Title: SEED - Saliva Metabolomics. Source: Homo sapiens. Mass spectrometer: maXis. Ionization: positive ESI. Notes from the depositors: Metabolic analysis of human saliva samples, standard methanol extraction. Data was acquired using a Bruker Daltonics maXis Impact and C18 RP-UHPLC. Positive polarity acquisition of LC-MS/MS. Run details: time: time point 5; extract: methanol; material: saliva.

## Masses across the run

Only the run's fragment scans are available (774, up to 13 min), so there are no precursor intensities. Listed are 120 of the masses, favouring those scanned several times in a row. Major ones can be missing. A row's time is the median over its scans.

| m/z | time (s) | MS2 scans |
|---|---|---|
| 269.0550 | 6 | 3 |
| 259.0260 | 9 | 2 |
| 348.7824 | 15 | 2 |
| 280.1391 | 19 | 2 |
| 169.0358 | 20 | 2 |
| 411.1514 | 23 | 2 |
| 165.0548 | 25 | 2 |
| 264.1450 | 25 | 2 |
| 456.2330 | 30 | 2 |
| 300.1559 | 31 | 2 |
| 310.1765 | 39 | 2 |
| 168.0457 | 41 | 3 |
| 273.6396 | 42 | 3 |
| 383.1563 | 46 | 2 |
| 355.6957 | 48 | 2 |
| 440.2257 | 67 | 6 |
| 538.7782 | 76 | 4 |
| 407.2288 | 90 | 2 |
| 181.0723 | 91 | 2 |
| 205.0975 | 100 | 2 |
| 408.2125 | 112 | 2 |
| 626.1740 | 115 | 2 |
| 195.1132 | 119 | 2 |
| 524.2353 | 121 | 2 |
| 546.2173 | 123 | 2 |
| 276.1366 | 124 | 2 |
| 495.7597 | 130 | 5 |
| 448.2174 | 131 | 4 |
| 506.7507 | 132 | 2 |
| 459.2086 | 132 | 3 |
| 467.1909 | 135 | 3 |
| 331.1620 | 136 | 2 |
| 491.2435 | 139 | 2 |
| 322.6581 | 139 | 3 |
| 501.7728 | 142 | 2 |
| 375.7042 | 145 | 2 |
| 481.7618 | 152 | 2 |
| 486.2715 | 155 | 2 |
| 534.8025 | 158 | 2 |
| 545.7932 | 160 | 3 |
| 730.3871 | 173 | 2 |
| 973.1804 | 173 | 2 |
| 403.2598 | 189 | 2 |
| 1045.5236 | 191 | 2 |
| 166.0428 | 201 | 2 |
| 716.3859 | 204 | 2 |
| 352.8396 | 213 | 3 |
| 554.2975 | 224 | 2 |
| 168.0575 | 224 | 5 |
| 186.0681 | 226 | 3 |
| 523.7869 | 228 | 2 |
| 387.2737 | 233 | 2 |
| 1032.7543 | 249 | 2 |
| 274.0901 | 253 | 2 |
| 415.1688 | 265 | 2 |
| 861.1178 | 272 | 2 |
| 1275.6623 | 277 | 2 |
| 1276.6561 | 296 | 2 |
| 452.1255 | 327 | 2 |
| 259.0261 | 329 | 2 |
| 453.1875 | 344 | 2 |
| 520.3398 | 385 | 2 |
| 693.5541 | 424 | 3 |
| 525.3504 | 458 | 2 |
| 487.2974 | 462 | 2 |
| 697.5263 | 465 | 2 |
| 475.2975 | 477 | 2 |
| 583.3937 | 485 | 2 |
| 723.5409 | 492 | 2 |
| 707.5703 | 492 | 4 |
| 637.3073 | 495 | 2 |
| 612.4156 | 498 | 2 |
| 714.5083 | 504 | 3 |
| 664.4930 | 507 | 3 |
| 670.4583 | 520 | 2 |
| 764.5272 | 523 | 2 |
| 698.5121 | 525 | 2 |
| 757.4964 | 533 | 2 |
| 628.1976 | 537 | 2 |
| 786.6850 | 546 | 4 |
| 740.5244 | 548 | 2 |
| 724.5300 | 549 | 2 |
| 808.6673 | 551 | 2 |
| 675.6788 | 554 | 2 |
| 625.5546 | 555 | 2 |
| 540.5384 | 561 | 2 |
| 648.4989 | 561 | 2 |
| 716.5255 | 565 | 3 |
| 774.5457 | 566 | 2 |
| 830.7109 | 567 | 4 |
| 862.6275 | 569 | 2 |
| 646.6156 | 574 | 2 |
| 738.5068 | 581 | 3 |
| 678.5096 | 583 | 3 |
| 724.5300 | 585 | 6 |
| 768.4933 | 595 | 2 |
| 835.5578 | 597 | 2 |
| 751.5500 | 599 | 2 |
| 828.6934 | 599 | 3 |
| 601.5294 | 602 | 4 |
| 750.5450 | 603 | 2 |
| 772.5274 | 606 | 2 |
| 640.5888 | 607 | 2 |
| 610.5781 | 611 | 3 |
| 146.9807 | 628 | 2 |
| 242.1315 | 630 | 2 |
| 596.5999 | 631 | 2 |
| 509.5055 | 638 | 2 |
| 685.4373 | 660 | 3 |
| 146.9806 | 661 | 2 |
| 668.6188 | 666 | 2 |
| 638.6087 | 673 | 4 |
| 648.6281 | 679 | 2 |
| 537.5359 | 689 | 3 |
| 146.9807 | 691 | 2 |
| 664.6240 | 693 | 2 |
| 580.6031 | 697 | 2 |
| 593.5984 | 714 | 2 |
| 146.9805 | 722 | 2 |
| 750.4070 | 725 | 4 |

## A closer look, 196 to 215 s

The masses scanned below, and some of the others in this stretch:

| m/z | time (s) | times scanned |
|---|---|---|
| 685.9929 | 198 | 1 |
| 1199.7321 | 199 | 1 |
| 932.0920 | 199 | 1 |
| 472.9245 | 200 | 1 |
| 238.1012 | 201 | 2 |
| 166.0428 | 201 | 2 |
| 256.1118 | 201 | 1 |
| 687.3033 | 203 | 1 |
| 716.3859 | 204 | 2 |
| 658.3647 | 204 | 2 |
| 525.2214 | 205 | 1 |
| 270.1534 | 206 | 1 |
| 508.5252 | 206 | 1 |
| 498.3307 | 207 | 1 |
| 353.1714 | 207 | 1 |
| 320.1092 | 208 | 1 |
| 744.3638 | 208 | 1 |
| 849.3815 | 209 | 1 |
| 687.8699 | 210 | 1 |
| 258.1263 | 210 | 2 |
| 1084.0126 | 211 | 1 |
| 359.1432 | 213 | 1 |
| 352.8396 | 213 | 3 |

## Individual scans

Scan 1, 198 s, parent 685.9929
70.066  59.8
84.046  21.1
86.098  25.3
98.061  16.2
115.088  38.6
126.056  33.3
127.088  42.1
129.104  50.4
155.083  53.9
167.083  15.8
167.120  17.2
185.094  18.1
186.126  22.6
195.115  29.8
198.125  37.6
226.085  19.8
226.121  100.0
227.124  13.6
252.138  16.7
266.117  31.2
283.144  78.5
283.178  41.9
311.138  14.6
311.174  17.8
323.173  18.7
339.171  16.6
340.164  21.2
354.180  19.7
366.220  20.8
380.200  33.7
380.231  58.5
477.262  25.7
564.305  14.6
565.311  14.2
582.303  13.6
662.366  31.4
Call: Fragments with one fitting formula: 127.088 C6H11N2O+, 126.056 C6H8NO2+, 115.088 C5H11N2O+, 98.061 C5H8NO+, 84.046 C4H6NO+, 70.066 C4H8N+. Commonly read as 84.046 (glutamate or glutamine fragment), 70.066 (proline immonium), though other structures fit.

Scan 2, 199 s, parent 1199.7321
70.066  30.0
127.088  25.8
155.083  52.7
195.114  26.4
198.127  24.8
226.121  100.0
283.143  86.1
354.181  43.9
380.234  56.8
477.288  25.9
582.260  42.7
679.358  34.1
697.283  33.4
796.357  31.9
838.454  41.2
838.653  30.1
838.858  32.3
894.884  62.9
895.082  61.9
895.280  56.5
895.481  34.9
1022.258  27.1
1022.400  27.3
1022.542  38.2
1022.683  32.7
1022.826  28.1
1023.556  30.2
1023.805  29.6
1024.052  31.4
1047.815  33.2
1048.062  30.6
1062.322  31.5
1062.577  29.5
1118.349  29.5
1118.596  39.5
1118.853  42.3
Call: Fragments with one fitting formula: 127.088 C6H11N2O+, 70.066 C4H8N+. Commonly read as 70.066 (proline immonium), though other structures fit.

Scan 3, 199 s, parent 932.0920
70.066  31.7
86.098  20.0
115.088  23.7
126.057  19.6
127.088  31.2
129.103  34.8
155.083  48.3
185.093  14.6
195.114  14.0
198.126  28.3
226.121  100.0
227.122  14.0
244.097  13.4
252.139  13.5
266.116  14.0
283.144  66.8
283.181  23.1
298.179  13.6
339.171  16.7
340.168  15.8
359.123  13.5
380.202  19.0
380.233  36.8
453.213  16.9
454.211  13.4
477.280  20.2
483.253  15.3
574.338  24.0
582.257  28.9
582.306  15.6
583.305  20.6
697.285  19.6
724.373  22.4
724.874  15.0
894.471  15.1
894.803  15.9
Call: Fragments with one fitting formula: 129.103 C6H13N2O+, 127.088 C6H11N2O+, 115.088 C5H11N2O+, 70.066 C4H8N+. Commonly read as 70.066 (proline immonium), though other structures fit.

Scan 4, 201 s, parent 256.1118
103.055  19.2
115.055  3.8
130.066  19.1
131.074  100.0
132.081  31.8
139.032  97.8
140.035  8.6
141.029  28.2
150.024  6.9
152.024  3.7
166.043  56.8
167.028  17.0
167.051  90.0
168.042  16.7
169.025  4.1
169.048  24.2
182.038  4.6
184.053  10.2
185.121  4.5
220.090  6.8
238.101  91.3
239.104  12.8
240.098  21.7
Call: Tentative: Radafaxine (C13H18ClNO2, [M+H]+), Clc1cccc(C2(O)OCC(C)(C)NC2C)c1, or a close isomer.
Peaks: 238.101 = C13H17ClNO+ | 220.090 = C13H15ClN+ | 184.053 = C9H11ClNO+ | 182.038 = C9H9ClNO+ | 167.051 = C9H10ClN+• | 166.043 = C9H9ClN+ | 139.032 = C8H8Cl+ | 132.081 = C9H10N+ | 131.074 = C9H9N+• | 130.066 = C9H8N+ | 115.055 = C9H7+ | 103.055 = C8H7+

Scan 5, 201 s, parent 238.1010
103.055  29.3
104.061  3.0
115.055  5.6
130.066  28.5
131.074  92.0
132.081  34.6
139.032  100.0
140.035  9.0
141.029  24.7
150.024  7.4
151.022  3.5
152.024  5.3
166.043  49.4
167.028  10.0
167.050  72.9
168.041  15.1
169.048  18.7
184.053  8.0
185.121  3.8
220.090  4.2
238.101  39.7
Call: Comes out with scan 4, and the two masses fit one molecule, C13H18ClNO2, as [M+H]+ there and [M+H-H2O]+ here. So this ion is probably C13H17ClNO+.
Peaks: 238.101 = C13H17ClNO+ precursor | 220.090 = C13H15ClN+ | 184.053 = C9H11ClNO+ | 167.050 = C9H10ClN+• | 166.043 = C9H9ClN+ | 139.032 = C8H8Cl+ | 132.081 = C9H10N+ | 131.074 = C9H9N+• | 130.066 = C9H8N+ | 115.055 = C9H7+ | 103.055 = C8H7+

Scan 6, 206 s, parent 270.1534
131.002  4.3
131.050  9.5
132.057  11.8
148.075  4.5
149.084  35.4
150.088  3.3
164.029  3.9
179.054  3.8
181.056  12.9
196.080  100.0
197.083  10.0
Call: Likely formula C14H23NO2S ([M+H]+, ion C14H24NO2S+). (p = 0.99).
Peaks: 196.080 = C10H14NOS+ | 181.056 = C9H11NOS+• | 149.084 = C9H11NO+• | 148.075 = C9H10NO+ | 132.057 = C9H8O+• | 131.050 = C9H7O+

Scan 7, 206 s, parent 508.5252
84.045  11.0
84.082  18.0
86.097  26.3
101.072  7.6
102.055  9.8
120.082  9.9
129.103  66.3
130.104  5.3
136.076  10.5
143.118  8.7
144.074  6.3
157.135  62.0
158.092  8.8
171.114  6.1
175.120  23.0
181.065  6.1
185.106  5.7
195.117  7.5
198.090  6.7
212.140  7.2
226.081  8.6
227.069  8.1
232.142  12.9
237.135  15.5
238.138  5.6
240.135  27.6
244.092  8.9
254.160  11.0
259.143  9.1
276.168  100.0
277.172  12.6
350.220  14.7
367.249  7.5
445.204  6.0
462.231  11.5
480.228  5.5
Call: Fragments with one fitting formula: 158.092 C6H12N3O2+, 157.135 C8H17N2O+, 102.055 C4H8NO2+, 101.072 C4H9N2O+, 86.097 C5H12N+, 84.082 C5H10N+, 84.045 C4H6NO+. Commonly read as 86.097 (leucine or isoleucine immonium), 84.082 (lysine or pipecolate immonium), though other structures fit.

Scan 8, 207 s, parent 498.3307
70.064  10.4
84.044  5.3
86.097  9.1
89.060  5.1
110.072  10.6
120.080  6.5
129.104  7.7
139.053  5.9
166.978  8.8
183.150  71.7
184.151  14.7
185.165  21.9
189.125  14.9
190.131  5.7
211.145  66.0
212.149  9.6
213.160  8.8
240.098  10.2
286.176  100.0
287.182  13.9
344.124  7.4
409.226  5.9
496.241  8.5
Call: Likely formula C24H43N5O6 ([M+H]+, ion C24H44N5O6+). (p = 0.96).
Peaks: 286.176 = C13H24N3O4+ | 240.098 = C10H14N3O4+ | 213.160 = C11H21N2O2+ | 211.145 = C11H19N2O2+ | 190.131 = C6H16N5O2+ | 189.125 = C8H17N2O3+ | 185.165 = C10H21N2O+ | 183.150 = C10H19N2O+ | 129.104 = C6H13N2O+ | 120.080 = C8H10N+ | 110.072 = C5H8N3+ | 86.097 = C5H12N+ | 84.044 = C4H6NO+ | 70.064 = C4H8N+

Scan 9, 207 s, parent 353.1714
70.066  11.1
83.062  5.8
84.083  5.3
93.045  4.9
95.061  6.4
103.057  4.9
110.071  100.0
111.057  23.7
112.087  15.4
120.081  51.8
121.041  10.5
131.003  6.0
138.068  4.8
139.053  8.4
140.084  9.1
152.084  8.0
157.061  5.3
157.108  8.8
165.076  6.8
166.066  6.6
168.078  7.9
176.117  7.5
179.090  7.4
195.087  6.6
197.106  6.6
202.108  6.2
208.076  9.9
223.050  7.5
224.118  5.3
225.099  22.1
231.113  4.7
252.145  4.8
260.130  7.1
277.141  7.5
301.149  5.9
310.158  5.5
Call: Fragments with one fitting formula: 157.061 C6H9N2O3+, 120.081 C8H10N+, 111.057 C5H7N2O+, 95.061 C5H7N2+, 83.062 C4H7N2+, 70.066 C4H8N+. Commonly read as 120.081 (phenylalanine immonium), though other structures fit.

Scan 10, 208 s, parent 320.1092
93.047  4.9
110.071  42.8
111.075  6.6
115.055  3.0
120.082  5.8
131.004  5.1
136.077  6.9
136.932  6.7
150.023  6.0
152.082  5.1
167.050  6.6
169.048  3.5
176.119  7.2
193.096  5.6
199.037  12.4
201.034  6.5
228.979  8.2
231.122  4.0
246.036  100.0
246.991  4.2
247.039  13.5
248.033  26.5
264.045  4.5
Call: Tentative formulas, best first: C11H18N3O8+ 0.12. Fragments with one fitting formula: 152.082 C7H10N3O+, 136.077 C8H10NO+, 120.082 C8H10N+.

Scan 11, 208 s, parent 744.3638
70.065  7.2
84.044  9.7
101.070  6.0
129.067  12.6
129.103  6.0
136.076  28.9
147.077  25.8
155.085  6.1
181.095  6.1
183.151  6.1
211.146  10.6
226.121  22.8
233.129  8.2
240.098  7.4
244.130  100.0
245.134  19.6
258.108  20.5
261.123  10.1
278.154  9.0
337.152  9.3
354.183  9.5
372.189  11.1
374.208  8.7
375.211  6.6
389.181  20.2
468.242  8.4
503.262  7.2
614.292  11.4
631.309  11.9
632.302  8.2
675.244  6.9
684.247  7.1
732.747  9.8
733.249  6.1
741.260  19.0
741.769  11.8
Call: Fragments with one fitting formula: 129.103 C6H13N2O+, 101.070 C4H9N2O+, 84.044 C4H6NO+, 70.065 C4H8N+.

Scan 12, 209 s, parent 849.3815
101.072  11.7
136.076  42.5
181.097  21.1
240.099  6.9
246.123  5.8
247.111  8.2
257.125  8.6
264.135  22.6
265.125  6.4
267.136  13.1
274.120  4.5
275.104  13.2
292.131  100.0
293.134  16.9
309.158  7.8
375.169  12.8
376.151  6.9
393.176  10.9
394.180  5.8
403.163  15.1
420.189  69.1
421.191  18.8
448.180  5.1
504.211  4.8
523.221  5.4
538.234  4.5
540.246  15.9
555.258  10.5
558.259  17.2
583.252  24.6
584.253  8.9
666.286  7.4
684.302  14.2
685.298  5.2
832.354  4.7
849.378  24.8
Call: Likely formula C41H52N8O12 ([M+H]+, ion C41H53N8O12+). (p = 0.94).
Chance of each structure for C41H52N8O12 [M+H]+: CC(O)C(NC(=O)C(Cc1ccc(O)cc1)NC(=O)C(CCC(N)=O)NC(=O)C(CCC(N)=O)NC(=O)C(N)Cc1ccc(O)cc1)C(=O)NC(Cc1ccccc1)C(=O)O (in silico): 0.19 | not listed: 0.81
Peaks: 849.378 = C41H53N8O12+ precursor | 832.354 = C41H50N7O12+ | 274.120 = C14H16N3O3+ | 264.135 = C13H18N3O3+ | 181.097 = C9H13N2O2+ | 136.076 = C8H10NO+ | 101.072 = C4H9N2O+

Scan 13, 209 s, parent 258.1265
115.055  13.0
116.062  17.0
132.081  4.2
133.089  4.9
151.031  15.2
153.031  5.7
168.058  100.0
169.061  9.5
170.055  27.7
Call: Likely formula C13H20ClNO2 ([M+H]+, ion C13H21ClNO2+). (p = 0.95).
Chance of each structure for C13H20ClNO2 [M+H]+: CC(NC(C)(C)CO)C(O)c1cccc(Cl)c1: 0.39 | not listed: 0.61
Peaks: 168.058 = C9H11ClN+ | 132.081 = C9H10N+ | 116.062 = C9H8+• | 115.055 = C9H7+

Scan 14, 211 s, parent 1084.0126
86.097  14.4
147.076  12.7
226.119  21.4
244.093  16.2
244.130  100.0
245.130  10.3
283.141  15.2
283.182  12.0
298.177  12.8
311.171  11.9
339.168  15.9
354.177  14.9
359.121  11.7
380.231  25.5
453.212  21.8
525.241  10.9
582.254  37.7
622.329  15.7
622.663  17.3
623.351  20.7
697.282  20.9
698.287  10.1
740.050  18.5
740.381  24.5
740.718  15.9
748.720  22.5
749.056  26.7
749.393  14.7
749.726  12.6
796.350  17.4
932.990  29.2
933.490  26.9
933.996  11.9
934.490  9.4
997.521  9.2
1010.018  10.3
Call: Mass differences fit C2H2O3 to 1010.018. Fragments with one fitting formula: 147.076 C5H11N2O3+, 86.097 C5H12N+.

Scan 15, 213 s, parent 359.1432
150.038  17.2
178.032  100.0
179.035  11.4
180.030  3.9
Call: [M+H]+ of C19H22N2O3S; a weak lead is CNCCN1C(=O)C(O)C(c2ccc(OC)cc2)Sc2ccccc21 or something close to it. (p = 0.51). Likely class: Benzothiazepines.
Chance of each structure for C19H22N2O3S [M+H]+: CNCCN1C(=O)C(O)C(c2ccc(OC)cc2)Sc2ccccc21: 0.31 | Deacetyl-O-demethyldiltiazem, CN(C)CCN1C(=O)C(O)C(c2ccc(O)cc2)Sc2ccccc21: 0.24 | not listed: 0.45
Peaks: 178.032 = C9H8NOS+ | 150.038 = C8H8NS+

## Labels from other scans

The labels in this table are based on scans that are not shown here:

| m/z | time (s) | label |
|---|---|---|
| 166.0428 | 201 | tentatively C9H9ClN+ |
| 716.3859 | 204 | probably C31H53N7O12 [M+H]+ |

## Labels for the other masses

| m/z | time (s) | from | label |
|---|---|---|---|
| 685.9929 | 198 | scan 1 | unassigned |
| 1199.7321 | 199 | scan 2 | unassigned |
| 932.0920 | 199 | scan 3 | unassigned |
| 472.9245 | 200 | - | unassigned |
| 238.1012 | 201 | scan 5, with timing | probably [M+H-H2O]+ of the molecule that gives 256.1118 (tentatively Radafaxine or an isomer) |
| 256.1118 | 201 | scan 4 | tentatively Radafaxine or an isomer, C13H18ClNO2 [M+H]+ |
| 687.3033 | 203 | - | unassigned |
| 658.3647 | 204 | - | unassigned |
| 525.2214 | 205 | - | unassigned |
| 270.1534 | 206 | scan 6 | probably C14H23NO2S [M+H]+ |
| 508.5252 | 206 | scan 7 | unassigned |
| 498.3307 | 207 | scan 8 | probably C24H43N5O6 [M+H]+ |
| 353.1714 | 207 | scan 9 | unassigned |
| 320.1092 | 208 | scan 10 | unassigned |
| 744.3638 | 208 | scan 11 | unassigned |
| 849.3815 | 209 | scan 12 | probably C41H52N8O12 [M+H]+ |
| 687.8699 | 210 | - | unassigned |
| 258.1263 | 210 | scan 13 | probably C13H20ClNO2 [M+H]+ |
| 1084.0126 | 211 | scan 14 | unassigned |
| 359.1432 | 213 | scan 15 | tentatively CNCCN1C(=O)C(O)C(c2ccc(OC)cc2)Sc2ccccc21 or an isomer, C19H22N2O3S [M+H]+ |
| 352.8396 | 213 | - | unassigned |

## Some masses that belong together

- At 201 s, 2 masses probably come from one molecule, tentatively Radafaxine or an isomer (C13H18ClNO2): 256.1118 [M+H]+ and 238.1012 [M+H-H2O]+.